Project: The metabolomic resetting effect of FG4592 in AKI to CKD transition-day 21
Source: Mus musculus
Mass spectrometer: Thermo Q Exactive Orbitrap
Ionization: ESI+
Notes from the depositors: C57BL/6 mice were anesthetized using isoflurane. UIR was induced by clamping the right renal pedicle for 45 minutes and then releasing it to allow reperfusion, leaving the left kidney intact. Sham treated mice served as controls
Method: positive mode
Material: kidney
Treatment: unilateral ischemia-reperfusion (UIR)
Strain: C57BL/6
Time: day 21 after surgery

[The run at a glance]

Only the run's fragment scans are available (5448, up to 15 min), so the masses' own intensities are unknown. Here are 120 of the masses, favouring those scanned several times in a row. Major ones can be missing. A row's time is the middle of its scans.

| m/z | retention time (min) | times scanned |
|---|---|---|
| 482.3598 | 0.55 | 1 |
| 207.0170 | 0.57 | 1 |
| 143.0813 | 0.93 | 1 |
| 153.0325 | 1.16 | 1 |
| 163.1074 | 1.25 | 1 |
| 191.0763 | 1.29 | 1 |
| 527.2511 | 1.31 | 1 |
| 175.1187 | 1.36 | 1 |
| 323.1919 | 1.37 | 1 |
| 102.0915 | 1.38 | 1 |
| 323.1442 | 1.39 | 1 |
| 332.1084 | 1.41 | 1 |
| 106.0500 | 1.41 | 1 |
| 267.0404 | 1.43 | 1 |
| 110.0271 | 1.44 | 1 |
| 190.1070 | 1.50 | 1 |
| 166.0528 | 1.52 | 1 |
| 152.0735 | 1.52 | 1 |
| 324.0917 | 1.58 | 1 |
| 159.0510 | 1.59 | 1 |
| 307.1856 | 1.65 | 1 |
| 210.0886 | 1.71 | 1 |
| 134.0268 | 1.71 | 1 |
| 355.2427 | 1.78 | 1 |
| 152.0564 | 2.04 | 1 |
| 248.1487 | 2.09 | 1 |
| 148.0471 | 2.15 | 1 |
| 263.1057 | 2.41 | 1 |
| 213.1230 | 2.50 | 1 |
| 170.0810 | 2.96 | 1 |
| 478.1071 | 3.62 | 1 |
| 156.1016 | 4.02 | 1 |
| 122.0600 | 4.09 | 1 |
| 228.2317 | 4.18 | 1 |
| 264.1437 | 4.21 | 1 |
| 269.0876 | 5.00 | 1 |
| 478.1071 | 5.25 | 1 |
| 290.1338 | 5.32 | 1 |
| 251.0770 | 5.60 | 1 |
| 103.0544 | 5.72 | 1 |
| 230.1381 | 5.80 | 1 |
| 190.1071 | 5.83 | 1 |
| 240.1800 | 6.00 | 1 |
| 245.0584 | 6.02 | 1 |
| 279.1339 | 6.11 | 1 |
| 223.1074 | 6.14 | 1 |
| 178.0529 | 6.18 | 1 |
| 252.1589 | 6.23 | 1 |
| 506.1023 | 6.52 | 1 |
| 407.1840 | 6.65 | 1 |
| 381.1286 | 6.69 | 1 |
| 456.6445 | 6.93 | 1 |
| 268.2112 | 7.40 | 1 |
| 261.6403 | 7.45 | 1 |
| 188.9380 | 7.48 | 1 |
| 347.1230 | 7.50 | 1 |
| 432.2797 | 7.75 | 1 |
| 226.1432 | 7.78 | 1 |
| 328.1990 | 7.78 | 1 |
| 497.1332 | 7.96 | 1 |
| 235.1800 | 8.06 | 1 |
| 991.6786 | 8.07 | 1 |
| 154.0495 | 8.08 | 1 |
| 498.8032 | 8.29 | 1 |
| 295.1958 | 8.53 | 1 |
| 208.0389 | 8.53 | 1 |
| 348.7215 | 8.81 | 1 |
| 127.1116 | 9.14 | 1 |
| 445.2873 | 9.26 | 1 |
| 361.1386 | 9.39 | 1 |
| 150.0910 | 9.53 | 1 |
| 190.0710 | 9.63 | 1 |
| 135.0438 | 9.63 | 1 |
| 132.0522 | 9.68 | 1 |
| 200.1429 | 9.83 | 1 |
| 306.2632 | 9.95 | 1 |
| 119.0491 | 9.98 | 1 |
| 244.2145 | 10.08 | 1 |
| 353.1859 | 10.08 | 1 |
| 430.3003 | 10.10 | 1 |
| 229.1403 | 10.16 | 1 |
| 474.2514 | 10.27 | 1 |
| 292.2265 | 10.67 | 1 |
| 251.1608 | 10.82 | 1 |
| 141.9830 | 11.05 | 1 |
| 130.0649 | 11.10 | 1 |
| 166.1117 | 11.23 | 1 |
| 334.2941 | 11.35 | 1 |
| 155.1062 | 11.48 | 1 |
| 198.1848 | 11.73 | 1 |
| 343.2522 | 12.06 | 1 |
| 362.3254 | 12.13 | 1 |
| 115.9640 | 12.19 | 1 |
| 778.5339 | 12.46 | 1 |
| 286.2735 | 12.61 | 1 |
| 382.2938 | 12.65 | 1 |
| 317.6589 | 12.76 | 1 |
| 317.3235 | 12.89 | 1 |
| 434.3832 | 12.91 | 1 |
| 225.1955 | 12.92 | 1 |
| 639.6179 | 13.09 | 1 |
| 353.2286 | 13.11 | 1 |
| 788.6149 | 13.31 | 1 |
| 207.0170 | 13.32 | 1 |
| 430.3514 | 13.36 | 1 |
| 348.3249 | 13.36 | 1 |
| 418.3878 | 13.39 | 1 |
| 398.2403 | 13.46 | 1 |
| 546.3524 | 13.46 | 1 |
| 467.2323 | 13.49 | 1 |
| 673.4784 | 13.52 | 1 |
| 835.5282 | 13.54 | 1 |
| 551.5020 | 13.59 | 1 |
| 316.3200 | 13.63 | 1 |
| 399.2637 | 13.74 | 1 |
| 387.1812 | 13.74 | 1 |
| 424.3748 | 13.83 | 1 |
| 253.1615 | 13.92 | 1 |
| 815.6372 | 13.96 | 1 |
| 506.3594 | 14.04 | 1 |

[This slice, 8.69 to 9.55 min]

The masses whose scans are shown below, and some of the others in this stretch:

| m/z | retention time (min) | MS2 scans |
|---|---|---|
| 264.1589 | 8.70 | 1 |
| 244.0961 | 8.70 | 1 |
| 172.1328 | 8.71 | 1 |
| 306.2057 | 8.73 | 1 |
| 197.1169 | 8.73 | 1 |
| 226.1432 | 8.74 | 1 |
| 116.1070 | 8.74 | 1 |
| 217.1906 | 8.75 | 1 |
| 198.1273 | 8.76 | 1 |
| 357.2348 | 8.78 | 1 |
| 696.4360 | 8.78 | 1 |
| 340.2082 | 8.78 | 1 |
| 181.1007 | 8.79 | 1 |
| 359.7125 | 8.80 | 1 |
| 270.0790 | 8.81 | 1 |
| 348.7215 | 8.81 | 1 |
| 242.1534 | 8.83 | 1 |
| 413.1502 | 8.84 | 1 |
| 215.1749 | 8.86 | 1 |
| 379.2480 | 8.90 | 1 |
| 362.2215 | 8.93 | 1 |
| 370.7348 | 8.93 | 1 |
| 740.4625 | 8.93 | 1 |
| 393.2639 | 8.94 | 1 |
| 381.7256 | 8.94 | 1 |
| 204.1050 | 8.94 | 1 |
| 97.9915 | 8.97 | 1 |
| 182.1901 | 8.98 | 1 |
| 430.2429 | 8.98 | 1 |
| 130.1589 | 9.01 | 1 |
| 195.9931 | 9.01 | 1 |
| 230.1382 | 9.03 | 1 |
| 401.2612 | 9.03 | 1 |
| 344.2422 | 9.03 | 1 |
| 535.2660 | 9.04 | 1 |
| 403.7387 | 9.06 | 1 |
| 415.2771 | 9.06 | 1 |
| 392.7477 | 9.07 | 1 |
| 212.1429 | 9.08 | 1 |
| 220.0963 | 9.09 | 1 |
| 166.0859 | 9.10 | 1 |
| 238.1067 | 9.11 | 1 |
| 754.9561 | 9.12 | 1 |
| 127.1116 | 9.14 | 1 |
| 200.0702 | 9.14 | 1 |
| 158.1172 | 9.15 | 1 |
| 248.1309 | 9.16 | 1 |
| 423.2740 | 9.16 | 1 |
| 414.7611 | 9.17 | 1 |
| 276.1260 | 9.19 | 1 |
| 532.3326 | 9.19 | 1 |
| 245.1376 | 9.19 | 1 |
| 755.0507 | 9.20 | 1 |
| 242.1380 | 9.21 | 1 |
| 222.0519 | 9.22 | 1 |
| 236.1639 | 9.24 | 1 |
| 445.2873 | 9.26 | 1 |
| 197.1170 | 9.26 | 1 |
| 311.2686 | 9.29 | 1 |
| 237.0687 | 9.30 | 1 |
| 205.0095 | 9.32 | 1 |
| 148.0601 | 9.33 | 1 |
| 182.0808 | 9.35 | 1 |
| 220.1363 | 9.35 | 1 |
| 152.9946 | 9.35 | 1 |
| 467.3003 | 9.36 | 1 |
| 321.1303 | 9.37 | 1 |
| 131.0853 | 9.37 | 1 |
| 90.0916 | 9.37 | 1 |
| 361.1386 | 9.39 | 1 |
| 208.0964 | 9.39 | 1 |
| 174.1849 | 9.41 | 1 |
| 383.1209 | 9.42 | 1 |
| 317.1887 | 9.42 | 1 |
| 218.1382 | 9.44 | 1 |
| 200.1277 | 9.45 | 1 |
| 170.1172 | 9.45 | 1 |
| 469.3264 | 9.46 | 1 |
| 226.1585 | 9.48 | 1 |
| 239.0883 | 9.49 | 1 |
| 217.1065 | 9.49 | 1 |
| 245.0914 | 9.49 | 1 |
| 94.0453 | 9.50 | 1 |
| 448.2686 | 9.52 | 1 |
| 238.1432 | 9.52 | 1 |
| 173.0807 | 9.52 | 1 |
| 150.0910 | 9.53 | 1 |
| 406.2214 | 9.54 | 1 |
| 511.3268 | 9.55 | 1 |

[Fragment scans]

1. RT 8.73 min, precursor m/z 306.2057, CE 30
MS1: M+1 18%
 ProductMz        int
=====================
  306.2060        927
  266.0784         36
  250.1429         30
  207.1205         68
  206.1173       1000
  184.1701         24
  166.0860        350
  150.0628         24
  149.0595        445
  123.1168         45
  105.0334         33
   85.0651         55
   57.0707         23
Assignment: The ion is C18H28NO3+. Confidence 1.00.
Assigned peaks: 85.0651 = C5H9O+ | 123.1168 = C9H15+ | 149.0595 = C9H9O2+ | 166.0860 = C9H12NO2+ | 206.1173 = C12H16NO2+ | 306.2060 = precursor

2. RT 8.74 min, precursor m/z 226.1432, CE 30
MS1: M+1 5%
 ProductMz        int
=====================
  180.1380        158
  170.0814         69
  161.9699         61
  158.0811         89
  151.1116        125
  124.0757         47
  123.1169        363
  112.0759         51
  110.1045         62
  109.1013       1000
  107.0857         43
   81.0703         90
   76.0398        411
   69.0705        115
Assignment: The ion is C12H20NO3+. Confidence 1.00.
Assigned peaks: 69.0705 = C5H9+ | 76.0398 = C2H6NO2+ | 81.0703 = C6H9+ | 107.0857 = C8H11+ | 109.1013 = C8H13+ | 112.0759 = C6H10NO+ | 123.1169 = C9H15+ | 124.0757 = C7H10NO+ | 151.1116 = C10H15O+ (loss of C2H5NO2) | 158.0811 = C7H12NO3+ (loss of C5H8) | 170.0814 = C8H12NO3+ (loss of C4H8) | 180.1380 = C11H18NO+ (loss of CH2O2)

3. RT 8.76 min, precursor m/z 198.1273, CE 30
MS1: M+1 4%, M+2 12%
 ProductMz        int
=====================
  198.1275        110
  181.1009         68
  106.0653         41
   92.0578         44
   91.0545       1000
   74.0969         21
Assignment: The ion is C14H16N+. Confidence 1.00.
Assigned peaks: 91.0545 = C7H7+ | 106.0653 = C7H8N+ (loss of C7H8) | 181.1009 = C14H13+ (loss of NH3) | 198.1275 = precursor

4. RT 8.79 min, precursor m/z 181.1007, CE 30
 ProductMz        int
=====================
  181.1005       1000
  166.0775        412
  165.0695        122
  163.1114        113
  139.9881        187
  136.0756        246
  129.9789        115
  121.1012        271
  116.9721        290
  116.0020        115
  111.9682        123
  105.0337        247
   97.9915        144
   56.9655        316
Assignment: Best ion formula, uncertain: C14H13+. Another ion of the same compound would help confirm this. The spectrum may be mixed.

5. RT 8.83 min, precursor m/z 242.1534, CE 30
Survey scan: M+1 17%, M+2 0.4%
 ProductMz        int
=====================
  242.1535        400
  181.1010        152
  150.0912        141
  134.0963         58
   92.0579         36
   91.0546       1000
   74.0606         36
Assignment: The ion is C16H20NO+. Confidence 1.00.
Assigned peaks: 91.0546 = C7H7+ | 134.0963 = C9H12N+ | 150.0912 = C9H12NO+ (loss of C7H8) | 181.1010 = C14H13+ (loss of C2H7NO) | 242.1535 = precursor

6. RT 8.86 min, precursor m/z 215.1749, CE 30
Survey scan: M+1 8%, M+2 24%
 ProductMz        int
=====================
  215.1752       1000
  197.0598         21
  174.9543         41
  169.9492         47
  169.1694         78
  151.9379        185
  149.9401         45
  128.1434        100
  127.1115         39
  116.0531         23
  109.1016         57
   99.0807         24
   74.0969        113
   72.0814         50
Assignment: Best ion formula, uncertain: C11H23N2O2+. This spectrum alone may not be enough to confirm it. Confidence 0.83.
Possible structures for C11H22N2O2 [M+H]+ (probability): CCCCN(CCCC)N=C(C)C(=O)O (in silico) 13% | 2-[(dibutylamino)methylideneamino]acetic acid, CCCCN(C=NCC(=O)O)CCCC 3% | 2-(octylhydrazinylidene)propanoic acid, CCCCCCCCNN=C(C)C(=O)O 3% | 2-(2-ethylhexylhydrazinylidene)propanoic acid, CCCCC(CC)CNN=C(C)C(=O)O 3% | none of these 78%
Assigned peaks: 72.0814 = C4H10N+ | 74.0969 = C4H12N+ | 99.0807 = C6H11O+ | 109.1016 = C8H13+ | 127.1115 = C8H15O+ (loss of C3H8N2O) | 128.1434 = C8H18N+ (loss of C3H5NO2) | 169.1694 = C10H21N2+ (loss of CH2O2) | 215.1752 = precursor

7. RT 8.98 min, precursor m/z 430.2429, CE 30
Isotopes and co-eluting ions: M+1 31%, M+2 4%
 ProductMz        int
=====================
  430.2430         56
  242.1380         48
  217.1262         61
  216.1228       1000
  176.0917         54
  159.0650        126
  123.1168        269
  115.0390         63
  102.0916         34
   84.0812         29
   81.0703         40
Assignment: The ion is C21H36NO8+. Confidence 0.99.
Assigned peaks: 115.0390 = C5H7O3+ | 123.1168 = C9H15+ | 159.0650 = C7H11O4+ | 176.0917 = C7H14NO4+ | 216.1228 = C10H18NO4+ | 242.1380 = C12H20NO4+ | 430.2430 = precursor

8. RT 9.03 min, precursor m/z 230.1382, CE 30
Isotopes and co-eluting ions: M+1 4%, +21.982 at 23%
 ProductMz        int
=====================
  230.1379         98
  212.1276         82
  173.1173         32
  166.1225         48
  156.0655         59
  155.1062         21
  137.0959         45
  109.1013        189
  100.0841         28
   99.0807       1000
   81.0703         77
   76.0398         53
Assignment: The ion is C11H20NO4+. Confidence 1.00.
Assigned peaks: 76.0398 = C2H6NO2+ | 81.0703 = C6H9+ | 99.0807 = C6H11O+ | 109.1013 = C8H13+ | 137.0959 = C9H13O+ (loss of C2H7NO3) | 156.0655 = C7H10NO3+ (loss of C4H10O) | 166.1225 = C10H16NO+ (loss of CH2O2 + H2O) | 212.1276 = C11H18NO3+ (loss of H2O) | 230.1379 = precursor

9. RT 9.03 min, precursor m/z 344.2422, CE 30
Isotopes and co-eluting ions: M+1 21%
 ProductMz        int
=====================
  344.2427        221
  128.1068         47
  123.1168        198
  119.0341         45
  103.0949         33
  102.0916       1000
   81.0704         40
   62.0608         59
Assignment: Ion C18H34NO5+, likely [M+H]+ of C18H33NO5; structure open. Confidence 0.98. Class: Fatty Acyls.
Possible structures for C18H33NO5 [M+H]+ (probability): CCCOC(=O)CCC(=O)OC1CC(C)(C)N(CCO)C(C)(C)C1 (in silico) 7% | CC(C)OC(=O)CCC(=O)OC1CC(C)(C)N(CCO)C(C)(C)C1 (in silico) 4% | none of these 89%
Assigned peaks: 62.0608 = C2H8NO+ | 102.0916 = C5H12NO+ | 119.0341 = C4H7O4+ | 123.1168 = C9H15+ | 128.1068 = C7H14NO+ | 344.2427 = precursor

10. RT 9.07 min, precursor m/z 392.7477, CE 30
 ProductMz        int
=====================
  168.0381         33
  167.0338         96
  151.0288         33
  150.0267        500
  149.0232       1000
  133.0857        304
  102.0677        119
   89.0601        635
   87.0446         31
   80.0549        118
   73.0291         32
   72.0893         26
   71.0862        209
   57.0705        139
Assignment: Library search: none. No confident formula. By mass alone: 133.0857 C6H13O3+, 89.0601 C4H9O2+. The spectrum may be mixed.

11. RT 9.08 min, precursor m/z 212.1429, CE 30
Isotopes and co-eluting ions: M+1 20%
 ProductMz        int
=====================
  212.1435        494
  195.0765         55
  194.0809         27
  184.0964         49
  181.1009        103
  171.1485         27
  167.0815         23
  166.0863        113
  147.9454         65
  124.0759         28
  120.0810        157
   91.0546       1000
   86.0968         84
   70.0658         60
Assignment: Ion C15H18N+, likely [M+H]+ of C15H17N; structure open. Confidence 0.95.
Possible structures for C15H17N [M+H]+ (probability): dibemethine, CN(Cc1ccccc1)Cc1ccccc1 44% | none of these 56%
Assigned peaks: 70.0658 = C4H8N+ | 86.0968 = C5H12N+ | 91.0546 = C7H7+ | 120.0810 = C8H10N+ (loss of C7H8) | 181.1009 = C14H13+ (loss of CH5N) | 212.1435 = precursor

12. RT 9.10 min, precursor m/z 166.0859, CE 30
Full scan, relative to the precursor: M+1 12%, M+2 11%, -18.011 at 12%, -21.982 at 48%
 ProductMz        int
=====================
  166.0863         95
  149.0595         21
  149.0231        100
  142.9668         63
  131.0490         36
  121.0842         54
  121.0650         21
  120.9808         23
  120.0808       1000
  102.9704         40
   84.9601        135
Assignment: The ion is C9H12NO2+. Possibly formed in the source. Confidence 1.00.
Assigned peaks: 120.0808 = C8H10N+ (loss of CH2O2) | 166.0863 = precursor

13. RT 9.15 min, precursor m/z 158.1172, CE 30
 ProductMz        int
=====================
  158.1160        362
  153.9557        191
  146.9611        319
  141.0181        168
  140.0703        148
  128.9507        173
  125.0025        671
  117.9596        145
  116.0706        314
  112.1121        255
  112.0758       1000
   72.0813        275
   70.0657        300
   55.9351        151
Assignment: Ion C8H16NO2+, likely [M+H]+ of C8H15NO2; structure open. The spectrum may be mixed.

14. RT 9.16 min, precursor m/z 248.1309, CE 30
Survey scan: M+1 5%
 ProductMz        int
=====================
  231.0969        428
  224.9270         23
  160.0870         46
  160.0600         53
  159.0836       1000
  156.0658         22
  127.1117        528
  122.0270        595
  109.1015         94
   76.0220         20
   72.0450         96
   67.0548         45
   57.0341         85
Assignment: Ion C11H22NO3S+, likely [M+H]+ of C11H21NO3S; structure open. Confidence 0.96.
Possible structures for C11H21NO3S [M+H]+ (probability): CCCCCC(=O)CCSCC(N)C(=O)O (in silico) 10% | none of these 90%
Assigned peaks: 57.0341 = C3H5O+ | 67.0548 = C5H7+ | 72.0450 = C3H6NO+ | 109.1015 = C8H13+ | 122.0270 = C3H8NO2S+ | 127.1117 = C8H15O+ | 159.0836 = C8H15OS+ (loss of C3H7NO2)

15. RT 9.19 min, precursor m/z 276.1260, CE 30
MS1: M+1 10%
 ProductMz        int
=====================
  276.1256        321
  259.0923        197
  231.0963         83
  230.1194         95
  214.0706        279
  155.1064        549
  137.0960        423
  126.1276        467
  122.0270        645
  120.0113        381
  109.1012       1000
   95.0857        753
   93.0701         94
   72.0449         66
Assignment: Ion C12H22NO4S+, likely [M+H]+ of C12H21NO4S; structure open. Confidence 0.75.
Assigned peaks: 72.0449 = C3H6NO+ | 93.0701 = C7H9+ | 95.0857 = C7H11+ | 109.1012 = C8H13+ | 120.0113 = C3H6NO2S+ | 122.0270 = C3H8NO2S+ | 126.1276 = C8H16N+ | 137.0960 = C9H13O+ | 155.1064 = C9H15O2+ | 276.1256 = precursor

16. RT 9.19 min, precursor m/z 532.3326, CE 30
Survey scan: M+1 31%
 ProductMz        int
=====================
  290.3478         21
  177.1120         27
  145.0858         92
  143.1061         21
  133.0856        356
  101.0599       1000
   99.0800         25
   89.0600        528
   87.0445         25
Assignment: Ion C23H50NO12+, likely [M+NH4]+ of C23H46O12; structure open. Confidence 0.94.
Possible structures for C23H46O12 [M+NH4]+ (probability): COC(=O)CCCOCCOCCOCCOCCOCCOCCOCCOCCOCCO (in silico) 4% | CCOC(=O)CCOCCOCCOCCOCCOCCOCCOCCOCCOCCO 4% | OCCOCCOCCOCCOCCOCCOCCOCCOCCOCCOCC1CO1 3% | none of these 89%
Assigned peaks: 89.0600 = C4H9O2+ | 101.0599 = C5H9O2+ | 133.0856 = C6H13O3+ | 145.0858 = C7H13O3+

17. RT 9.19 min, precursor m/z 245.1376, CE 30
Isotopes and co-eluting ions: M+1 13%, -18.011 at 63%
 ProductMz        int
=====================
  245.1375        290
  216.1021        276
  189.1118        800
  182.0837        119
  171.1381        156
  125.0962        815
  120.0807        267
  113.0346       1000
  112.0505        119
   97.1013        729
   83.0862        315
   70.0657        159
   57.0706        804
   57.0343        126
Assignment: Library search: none. No confident formula. Mass differences fit C2H2O3 to 171.1381, C6H10O5 to 83.0862. By mass alone: 171.1381 C10H19O2+, 125.0962 C8H13O+, 120.0807 C8H10N+, 112.0505 C4H6N3O+, 97.1013 C7H13+, 83.0862 C6H11+, 70.0657 C4H8N+.

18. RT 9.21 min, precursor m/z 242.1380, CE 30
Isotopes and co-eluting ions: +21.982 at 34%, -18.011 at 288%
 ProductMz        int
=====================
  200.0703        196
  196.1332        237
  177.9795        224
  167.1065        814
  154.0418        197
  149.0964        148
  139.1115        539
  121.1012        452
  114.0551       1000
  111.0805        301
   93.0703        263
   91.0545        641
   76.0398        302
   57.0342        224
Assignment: Ion C12H20NO4+, likely [M+H]+ of C12H19NO4; structure open. Confidence 0.85.
Assigned peaks: 57.0342 = C3H5O+ | 76.0398 = C2H6NO2+ | 91.0545 = C7H7+ | 93.0703 = C7H9+ | 111.0805 = C7H11O+ | 114.0551 = C5H8NO2+ | 121.1012 = C9H13+ | 139.1115 = C9H15O+ | 149.0964 = C10H13O+ (loss of C2H7NO3) | 167.1065 = C10H15O2+ (loss of C2H5NO2) | 196.1332 = C11H18NO2+ (loss of CH2O2)

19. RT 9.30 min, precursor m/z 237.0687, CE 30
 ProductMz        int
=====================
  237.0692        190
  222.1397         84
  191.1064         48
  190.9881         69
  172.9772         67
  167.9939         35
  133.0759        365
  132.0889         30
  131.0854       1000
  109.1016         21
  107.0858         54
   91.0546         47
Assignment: Ion C11H13N2O2S+, likely [M+H]+ of C11H12N2O2S; structure open. Confidence 0.94. Class: Carboxylic acids and derivatives.
Assigned peaks: 91.0546 = C7H7+ | 107.0858 = C8H11+ | 131.0854 = C10H11+ | 133.0759 = C8H9N2+ | 237.0692 = precursor

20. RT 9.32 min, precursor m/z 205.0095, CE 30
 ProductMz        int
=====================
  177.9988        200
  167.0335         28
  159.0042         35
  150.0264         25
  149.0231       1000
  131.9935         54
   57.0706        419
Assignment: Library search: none. No confident formula. By mass alone: 149.0231 C8H5O3+. The spectrum may be mixed.

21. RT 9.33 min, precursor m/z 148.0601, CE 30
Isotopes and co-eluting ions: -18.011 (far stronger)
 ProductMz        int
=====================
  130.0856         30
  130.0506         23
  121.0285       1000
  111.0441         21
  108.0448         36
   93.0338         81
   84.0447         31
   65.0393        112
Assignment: The ion is C5H10NO4+. Much of the strong signal is not assigned to this ion.

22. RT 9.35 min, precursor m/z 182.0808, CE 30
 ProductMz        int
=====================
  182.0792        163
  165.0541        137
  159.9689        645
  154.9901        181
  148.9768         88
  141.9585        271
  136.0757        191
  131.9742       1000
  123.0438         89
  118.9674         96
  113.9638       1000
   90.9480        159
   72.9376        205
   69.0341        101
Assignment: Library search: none. No confident formula. By mass alone: 136.0757 C8H10NO+, 123.0438 C7H7O2+, 69.0341 C4H5O+. The spectrum may be mixed.

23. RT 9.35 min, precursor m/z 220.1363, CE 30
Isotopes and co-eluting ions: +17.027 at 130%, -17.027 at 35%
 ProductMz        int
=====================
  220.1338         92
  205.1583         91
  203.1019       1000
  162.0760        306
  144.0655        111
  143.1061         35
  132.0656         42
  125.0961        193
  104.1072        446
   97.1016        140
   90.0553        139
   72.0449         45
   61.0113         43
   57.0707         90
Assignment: Best ion formula, uncertain: C10H22NO2S+. Another ion of the same compound would help confirm this. Much of the strong signal is not assigned to this ion.

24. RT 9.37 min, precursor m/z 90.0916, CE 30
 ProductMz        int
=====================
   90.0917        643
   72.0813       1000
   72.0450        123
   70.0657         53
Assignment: Ion C4H12NO+, likely [M+H]+ of C4H11NO; structure open. Confidence 0.94.
Possible structures for C4H11NO [M+H]+ (probability): Dimethylethanolamine, CN(C)CCO 46% | none of these 54%
Assigned peaks: 72.0813 = C4H10N+ (loss of H2O) | 90.0917 = precursor

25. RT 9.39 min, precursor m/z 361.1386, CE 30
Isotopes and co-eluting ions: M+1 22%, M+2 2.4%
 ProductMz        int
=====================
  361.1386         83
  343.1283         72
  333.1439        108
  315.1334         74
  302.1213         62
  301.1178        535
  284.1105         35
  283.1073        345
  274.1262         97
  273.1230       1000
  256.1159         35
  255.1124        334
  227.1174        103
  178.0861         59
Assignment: Ion C18H21N2O6+, likely [M+H]+ of C18H20N2O6; structure open. Confidence 0.97.
Possible structures for C18H20N2O6 [M+H]+ (probability): CC1=C(CCC(=O)O)C(=Cc2[nH]c(C=O)c(C)c2CCC(=O)O)NC1=O (in silico) 9% | Cc1c(-c2[nH]c(C=O)c(CCC(=O)O)c2C)[nH]c(C=O)c1CCC(=O)O (in silico) 3% | Cc1c(C=O)[nH]c(-c2[nH]c(C=O)c(C)c2CCC(=O)O)c1CCC(=O)O (in silico) 3% | none of these 85%
Assigned peaks: 178.0861 = C10H12NO2+ | 227.1174 = C14H15N2O+ | 255.1124 = C15H15N2O2+ | 273.1230 = C15H17N2O3+ (loss of C3H4O3) | 283.1073 = C16H15N2O3+ (loss of C2H6O3) | 301.1178 = C16H17N2O4+ (loss of C2H4O2) | 315.1334 = C17H19N2O4+ (loss of CH2O2) | 333.1439 = C17H21N2O5+ (loss of CO) | 343.1283 = C18H19N2O5+ (loss of H2O) | 361.1386 = precursor

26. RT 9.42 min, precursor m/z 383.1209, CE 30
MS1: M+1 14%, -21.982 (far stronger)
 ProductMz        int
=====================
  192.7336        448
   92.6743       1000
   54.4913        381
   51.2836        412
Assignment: Elutes with scan 25, and together they fit one molecule, C18H20N2O6, as [M+H]+ there and [M+Na]+ here. The ion is then C18H20N2NaO6+.

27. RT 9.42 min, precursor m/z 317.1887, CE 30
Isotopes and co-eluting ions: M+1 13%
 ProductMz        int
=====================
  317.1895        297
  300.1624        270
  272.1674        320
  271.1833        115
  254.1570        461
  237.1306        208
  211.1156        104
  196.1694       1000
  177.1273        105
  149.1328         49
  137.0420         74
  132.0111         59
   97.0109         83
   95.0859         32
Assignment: Ion C15H29N2O3S+, likely [M+H]+ of C15H28N2O3S; structure open. Confidence 0.77.
Assigned peaks: 97.0109 = C5H5S+ | 132.0111 = C4H6NO2S+ | 137.0420 = C8H9S+ | 149.1328 = C11H17+ | 177.1273 = C12H17O+ | 196.1694 = C12H22NO+ | 211.1156 = C12H19OS+ | 237.1306 = C14H21OS+ | 254.1570 = C14H24NOS+ (loss of CH5NO2) | 271.1833 = C14H27N2OS+ (loss of CH2O2) | 272.1674 = C14H26NO2S+ (loss of CH3NO) | 300.1624 = C15H26NO3S+ (loss of NH3) | 317.1895 = precursor

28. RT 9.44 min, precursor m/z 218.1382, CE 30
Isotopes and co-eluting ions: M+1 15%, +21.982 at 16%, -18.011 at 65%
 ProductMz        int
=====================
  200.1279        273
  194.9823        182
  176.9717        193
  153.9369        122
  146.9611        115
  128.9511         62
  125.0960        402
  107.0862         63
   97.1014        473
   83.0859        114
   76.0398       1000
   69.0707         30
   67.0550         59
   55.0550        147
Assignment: The ion is C10H20NO4+. Confidence 1.00.
Assigned peaks: 55.0550 = C4H7+ | 67.0550 = C5H7+ | 76.0398 = C2H6NO2+ | 83.0859 = C6H11+ | 97.1014 = C7H13+ | 107.0862 = C8H11+ | 125.0960 = C8H13O+ (loss of C2H7NO3) | 200.1279 = C10H18NO3+ (loss of H2O)

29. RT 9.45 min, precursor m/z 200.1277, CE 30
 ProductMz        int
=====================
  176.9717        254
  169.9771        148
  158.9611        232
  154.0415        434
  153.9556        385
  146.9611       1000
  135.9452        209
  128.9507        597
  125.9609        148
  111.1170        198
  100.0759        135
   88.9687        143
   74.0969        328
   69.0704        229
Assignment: Reads as inorganic or metal-containing ion. Confidence 0.80. The spectrum may be mixed.

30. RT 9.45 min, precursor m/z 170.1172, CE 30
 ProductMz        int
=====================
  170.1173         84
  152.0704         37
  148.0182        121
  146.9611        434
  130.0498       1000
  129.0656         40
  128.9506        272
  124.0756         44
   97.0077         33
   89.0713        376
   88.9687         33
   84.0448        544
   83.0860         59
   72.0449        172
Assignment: The ion is C9H16NO2+. Much of the strong signal is not assigned to this ion. The spectrum may be mixed.

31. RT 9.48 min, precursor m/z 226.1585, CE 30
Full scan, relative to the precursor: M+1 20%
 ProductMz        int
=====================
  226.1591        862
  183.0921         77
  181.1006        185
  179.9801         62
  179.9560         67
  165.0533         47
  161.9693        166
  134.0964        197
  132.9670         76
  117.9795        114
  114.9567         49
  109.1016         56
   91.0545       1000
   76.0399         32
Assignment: The ion is C16H20N+. Confidence 1.00.
Assigned peaks: 91.0545 = C7H7+ | 109.1016 = C8H13+ | 134.0964 = C9H12N+ (loss of C7H8) | 181.1006 = C14H13+ (loss of C2H7N) | 226.1591 = precursor

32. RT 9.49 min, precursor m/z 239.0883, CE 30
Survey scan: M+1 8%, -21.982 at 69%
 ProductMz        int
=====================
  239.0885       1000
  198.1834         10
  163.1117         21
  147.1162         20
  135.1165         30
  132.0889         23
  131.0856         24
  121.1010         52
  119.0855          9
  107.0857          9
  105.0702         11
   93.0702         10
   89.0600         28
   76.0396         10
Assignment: The ion is C10H16NaO5+. Another ion of the same compound would help confirm this. Confidence 0.97.
Assigned peaks: 89.0600 = C4H9O2+ | 93.0702 = C7H9+ | 105.0702 = C8H9+ | 107.0857 = C8H11+ | 119.0855 = C9H11+ | 121.1010 = C9H13+ | 131.0856 = C10H11+ | 239.0885 = precursor

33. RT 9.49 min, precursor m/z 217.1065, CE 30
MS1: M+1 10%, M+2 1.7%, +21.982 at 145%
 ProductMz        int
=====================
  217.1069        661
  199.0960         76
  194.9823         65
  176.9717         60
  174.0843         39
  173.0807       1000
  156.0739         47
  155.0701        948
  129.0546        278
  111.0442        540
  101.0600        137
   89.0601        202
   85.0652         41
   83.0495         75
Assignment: Tentatively Lactone G (AA-DEG), O=C1CCCCC(=O)OCCOCCO1 (C10H16O5, [M+H]+). Confidence 0.62.
Possible structures for C10H16O5 [M+H]+ (probability): Lactone G (AA-DEG), O=C1CCCCC(=O)OCCOCCO1 62% | none of these 38%
Assigned peaks: 83.0495 = C5H7O+ | 85.0652 = C5H9O+ | 89.0601 = C4H9O2+ | 101.0600 = C5H9O2+ | 111.0442 = C6H7O2+ | 129.0546 = C6H9O3+ (loss of C4H8O2) | 155.0701 = C8H11O3+ (loss of C2H6O2) | 173.0807 = C8H13O4+ (loss of C2H4O) | 199.0960 = C10H15O4+ (loss of H2O) | 217.1069 = precursor

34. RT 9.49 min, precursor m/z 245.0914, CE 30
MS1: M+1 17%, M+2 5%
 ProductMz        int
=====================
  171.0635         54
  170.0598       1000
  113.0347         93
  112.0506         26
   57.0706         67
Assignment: Ion C13H13N2O3+, likely [M+H]+ of C13H12N2O3; structure open. Confidence 0.95.
Possible structures for C13H12N2O3 [M+H]+ (probability): 2-[3-(1H-indol-2-yl)prop-2-enoylamino]acetic acid, O=C(O)CNC(=O)C=Cc1cc2ccccc2[nH]1 29% | Indolyl-3-acryloylglycine, O=C(O)CNC(=O)C=Cc1c[nH]c2ccccc12 22% | none of these 49%
Assigned peaks: 113.0347 = C4H5N2O2+ | 170.0598 = C11H8NO+ (loss of C2H5NO2)

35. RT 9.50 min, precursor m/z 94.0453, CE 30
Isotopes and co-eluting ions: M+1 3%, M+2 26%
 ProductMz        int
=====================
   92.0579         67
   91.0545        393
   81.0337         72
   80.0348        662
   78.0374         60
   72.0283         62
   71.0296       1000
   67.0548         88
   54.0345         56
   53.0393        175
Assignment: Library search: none. No confident formula.

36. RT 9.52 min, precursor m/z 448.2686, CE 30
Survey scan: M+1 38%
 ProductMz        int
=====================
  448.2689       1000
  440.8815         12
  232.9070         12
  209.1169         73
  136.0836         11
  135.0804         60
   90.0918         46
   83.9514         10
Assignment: The ion is C25H38NO6+. Confidence 0.91.
Assigned peaks: 90.0918 = C4H12NO+ | 135.0804 = C9H11O+ | 209.1169 = C12H17O3+ | 448.2689 = precursor

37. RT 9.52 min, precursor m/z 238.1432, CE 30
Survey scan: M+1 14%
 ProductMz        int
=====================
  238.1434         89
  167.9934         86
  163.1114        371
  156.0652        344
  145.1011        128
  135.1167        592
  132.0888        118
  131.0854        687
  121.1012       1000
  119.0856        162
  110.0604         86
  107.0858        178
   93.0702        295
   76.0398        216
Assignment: The ion is C13H20NO3+. Confidence 0.95.
Assigned peaks: 76.0398 = C2H6NO2+ | 93.0702 = C7H9+ | 107.0858 = C8H11+ | 110.0604 = C6H8NO+ | 119.0856 = C9H11+ | 121.1012 = C9H13+ | 131.0854 = C10H11+ | 135.1167 = C10H15+ | 145.1011 = C11H13+ (loss of C2H7NO3) | 156.0652 = C7H10NO3+ (loss of C6H10) | 163.1114 = C11H15O+ (loss of C2H5NO2) | 238.1434 = precursor

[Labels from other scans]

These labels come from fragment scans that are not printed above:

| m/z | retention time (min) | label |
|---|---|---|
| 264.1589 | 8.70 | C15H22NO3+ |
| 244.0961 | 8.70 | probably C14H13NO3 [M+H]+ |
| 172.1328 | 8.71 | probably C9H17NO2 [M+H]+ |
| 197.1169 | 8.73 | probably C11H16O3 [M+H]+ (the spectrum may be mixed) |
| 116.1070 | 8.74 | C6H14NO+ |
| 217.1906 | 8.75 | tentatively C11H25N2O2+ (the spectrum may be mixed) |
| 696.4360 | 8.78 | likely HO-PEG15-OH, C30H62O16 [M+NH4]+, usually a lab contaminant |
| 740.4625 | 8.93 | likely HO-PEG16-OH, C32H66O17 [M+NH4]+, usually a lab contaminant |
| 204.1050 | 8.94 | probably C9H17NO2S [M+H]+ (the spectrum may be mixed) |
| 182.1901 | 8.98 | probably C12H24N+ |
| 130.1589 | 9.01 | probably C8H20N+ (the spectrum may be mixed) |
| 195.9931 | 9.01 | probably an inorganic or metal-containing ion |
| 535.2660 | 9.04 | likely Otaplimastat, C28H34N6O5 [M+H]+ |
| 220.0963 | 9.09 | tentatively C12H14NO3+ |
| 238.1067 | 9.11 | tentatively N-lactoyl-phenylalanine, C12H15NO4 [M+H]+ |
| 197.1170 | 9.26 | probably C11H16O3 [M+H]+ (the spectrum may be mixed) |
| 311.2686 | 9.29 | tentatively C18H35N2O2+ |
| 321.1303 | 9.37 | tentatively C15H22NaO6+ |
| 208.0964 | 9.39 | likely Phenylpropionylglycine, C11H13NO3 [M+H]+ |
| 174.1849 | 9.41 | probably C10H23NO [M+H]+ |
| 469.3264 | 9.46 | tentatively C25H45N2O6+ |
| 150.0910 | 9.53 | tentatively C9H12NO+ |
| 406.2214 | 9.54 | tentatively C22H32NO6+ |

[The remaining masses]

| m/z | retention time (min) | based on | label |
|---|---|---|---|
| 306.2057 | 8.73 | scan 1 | C18H28NO3+ |
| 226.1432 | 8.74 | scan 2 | C12H20NO3+ |
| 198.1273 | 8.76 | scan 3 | C14H16N+ |
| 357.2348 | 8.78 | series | likely an ethoxylated polymer, one of a series 44.026 Da apart in neutral mass |
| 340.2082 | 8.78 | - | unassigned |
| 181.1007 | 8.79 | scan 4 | tentatively C14H13+ (the spectrum may be mixed) |
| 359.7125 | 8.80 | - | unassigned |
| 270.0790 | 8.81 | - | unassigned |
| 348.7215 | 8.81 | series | likely an ethoxylated polymer, one of a series 44.026 Da apart in neutral mass |
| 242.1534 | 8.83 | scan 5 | C16H20NO+ |
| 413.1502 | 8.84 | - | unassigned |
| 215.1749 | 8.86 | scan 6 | tentatively C11H23N2O2+ |
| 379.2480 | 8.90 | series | likely an ethoxylated polymer, one of a series 44.026 Da apart in neutral mass |
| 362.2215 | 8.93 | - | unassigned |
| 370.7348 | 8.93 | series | likely an ethoxylated polymer, one of a series 44.026 Da apart in neutral mass |
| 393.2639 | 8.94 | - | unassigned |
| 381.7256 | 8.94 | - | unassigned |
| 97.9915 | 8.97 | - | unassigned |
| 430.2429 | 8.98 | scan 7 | C21H36NO8+ |
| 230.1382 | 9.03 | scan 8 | C11H20NO4+ |
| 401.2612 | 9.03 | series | likely an ethoxylated polymer, one of a series 44.026 Da apart in neutral mass |
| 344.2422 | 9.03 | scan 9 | probably C18H33NO5 [M+H]+ |
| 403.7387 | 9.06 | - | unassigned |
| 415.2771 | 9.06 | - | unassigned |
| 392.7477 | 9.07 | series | likely an ethoxylated polymer, one of a series 44.026 Da apart in neutral mass |
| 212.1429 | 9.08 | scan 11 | probably C15H17N [M+H]+ |
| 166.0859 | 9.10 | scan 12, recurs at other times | C9H12NO2+ (perhaps background, or a peak's tail) |
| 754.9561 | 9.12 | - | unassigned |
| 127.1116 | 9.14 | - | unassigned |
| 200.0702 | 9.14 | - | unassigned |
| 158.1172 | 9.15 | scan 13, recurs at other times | probably C8H15NO2 [M+H]+ (the spectrum may be mixed) (perhaps background, or a peak's tail) |
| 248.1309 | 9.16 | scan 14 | probably C11H21NO3S [M+H]+ |
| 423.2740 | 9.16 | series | likely an ethoxylated polymer, one of a series 44.026 Da apart in neutral mass |
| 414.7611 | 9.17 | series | likely an ethoxylated polymer, one of a series 44.026 Da apart in neutral mass |
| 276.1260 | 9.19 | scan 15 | probably C12H21NO4S [M+H]+ |
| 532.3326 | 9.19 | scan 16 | probably C23H46O12 [M+NH4]+ |
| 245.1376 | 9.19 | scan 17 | unassigned |
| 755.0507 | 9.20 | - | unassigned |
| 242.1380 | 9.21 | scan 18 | probably C12H19NO4 [M+H]+ |
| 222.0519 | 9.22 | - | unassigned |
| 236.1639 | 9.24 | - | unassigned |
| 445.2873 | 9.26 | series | likely an ethoxylated polymer, one of a series 44.026 Da apart in neutral mass |
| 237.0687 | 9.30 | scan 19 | probably C11H12N2O2S [M+H]+ |
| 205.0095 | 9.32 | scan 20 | unassigned |
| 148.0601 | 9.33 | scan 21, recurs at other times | probably C5H10NO4+ (the spectrum may be mixed) (perhaps background, or a peak's tail) |
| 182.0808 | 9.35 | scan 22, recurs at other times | unassigned (perhaps background, or a peak's tail) |
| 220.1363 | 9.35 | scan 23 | tentatively C10H22NO2S+ (the spectrum may be mixed) |
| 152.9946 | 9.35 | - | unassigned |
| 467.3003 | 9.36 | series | likely an ethoxylated polymer, one of a series 44.026 Da apart in neutral mass |
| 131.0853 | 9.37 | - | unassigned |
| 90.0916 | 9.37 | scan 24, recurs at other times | probably C4H11NO [M+H]+ (perhaps background, or a peak's tail) |
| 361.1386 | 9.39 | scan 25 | probably C18H20N2O6 [M+H]+ |
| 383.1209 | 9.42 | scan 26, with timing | probably [M+Na]+ of the molecule that gives 361.1386 (C18H20N2O6) |
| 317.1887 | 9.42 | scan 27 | probably C15H28N2O3S [M+H]+ |
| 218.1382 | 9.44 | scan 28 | C10H20NO4+ |
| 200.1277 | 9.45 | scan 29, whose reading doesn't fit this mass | unassigned |
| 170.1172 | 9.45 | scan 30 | probably C9H16NO2+ (the spectrum may be mixed) |
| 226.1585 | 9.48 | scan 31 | C16H20N+ |
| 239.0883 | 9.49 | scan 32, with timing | probably [M+Na]+ of the molecule that gives 217.1065 (tentatively Lactone G (AA-DEG)), usually a lab contaminant |
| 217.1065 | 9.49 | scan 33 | tentatively Lactone G (AA-DEG), C10H16O5 [M+H]+, usually a lab contaminant |
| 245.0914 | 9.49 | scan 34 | probably C13H12N2O3 [M+H]+ |
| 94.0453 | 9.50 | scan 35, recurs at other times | unassigned (perhaps background, or a peak's tail) |
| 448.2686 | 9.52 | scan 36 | C25H38NO6+ |
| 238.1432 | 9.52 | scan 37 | C13H20NO3+ |
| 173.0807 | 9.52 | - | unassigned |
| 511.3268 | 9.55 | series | likely an ethoxylated polymer, one of a series 44.026 Da apart in neutral mass |

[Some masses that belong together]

- At 9.39 min, 2 masses probably come from one molecule, C18H20N2O6: 361.1386 [M+H]+ and 383.1209 [M+Na]+.
- At 9.49 min, 2 masses probably come from one molecule, tentatively Lactone G (AA-DEG) (C10H16O5), usually a lab contaminant: 217.1065 [M+H]+ and 239.0883 [M+Na]+.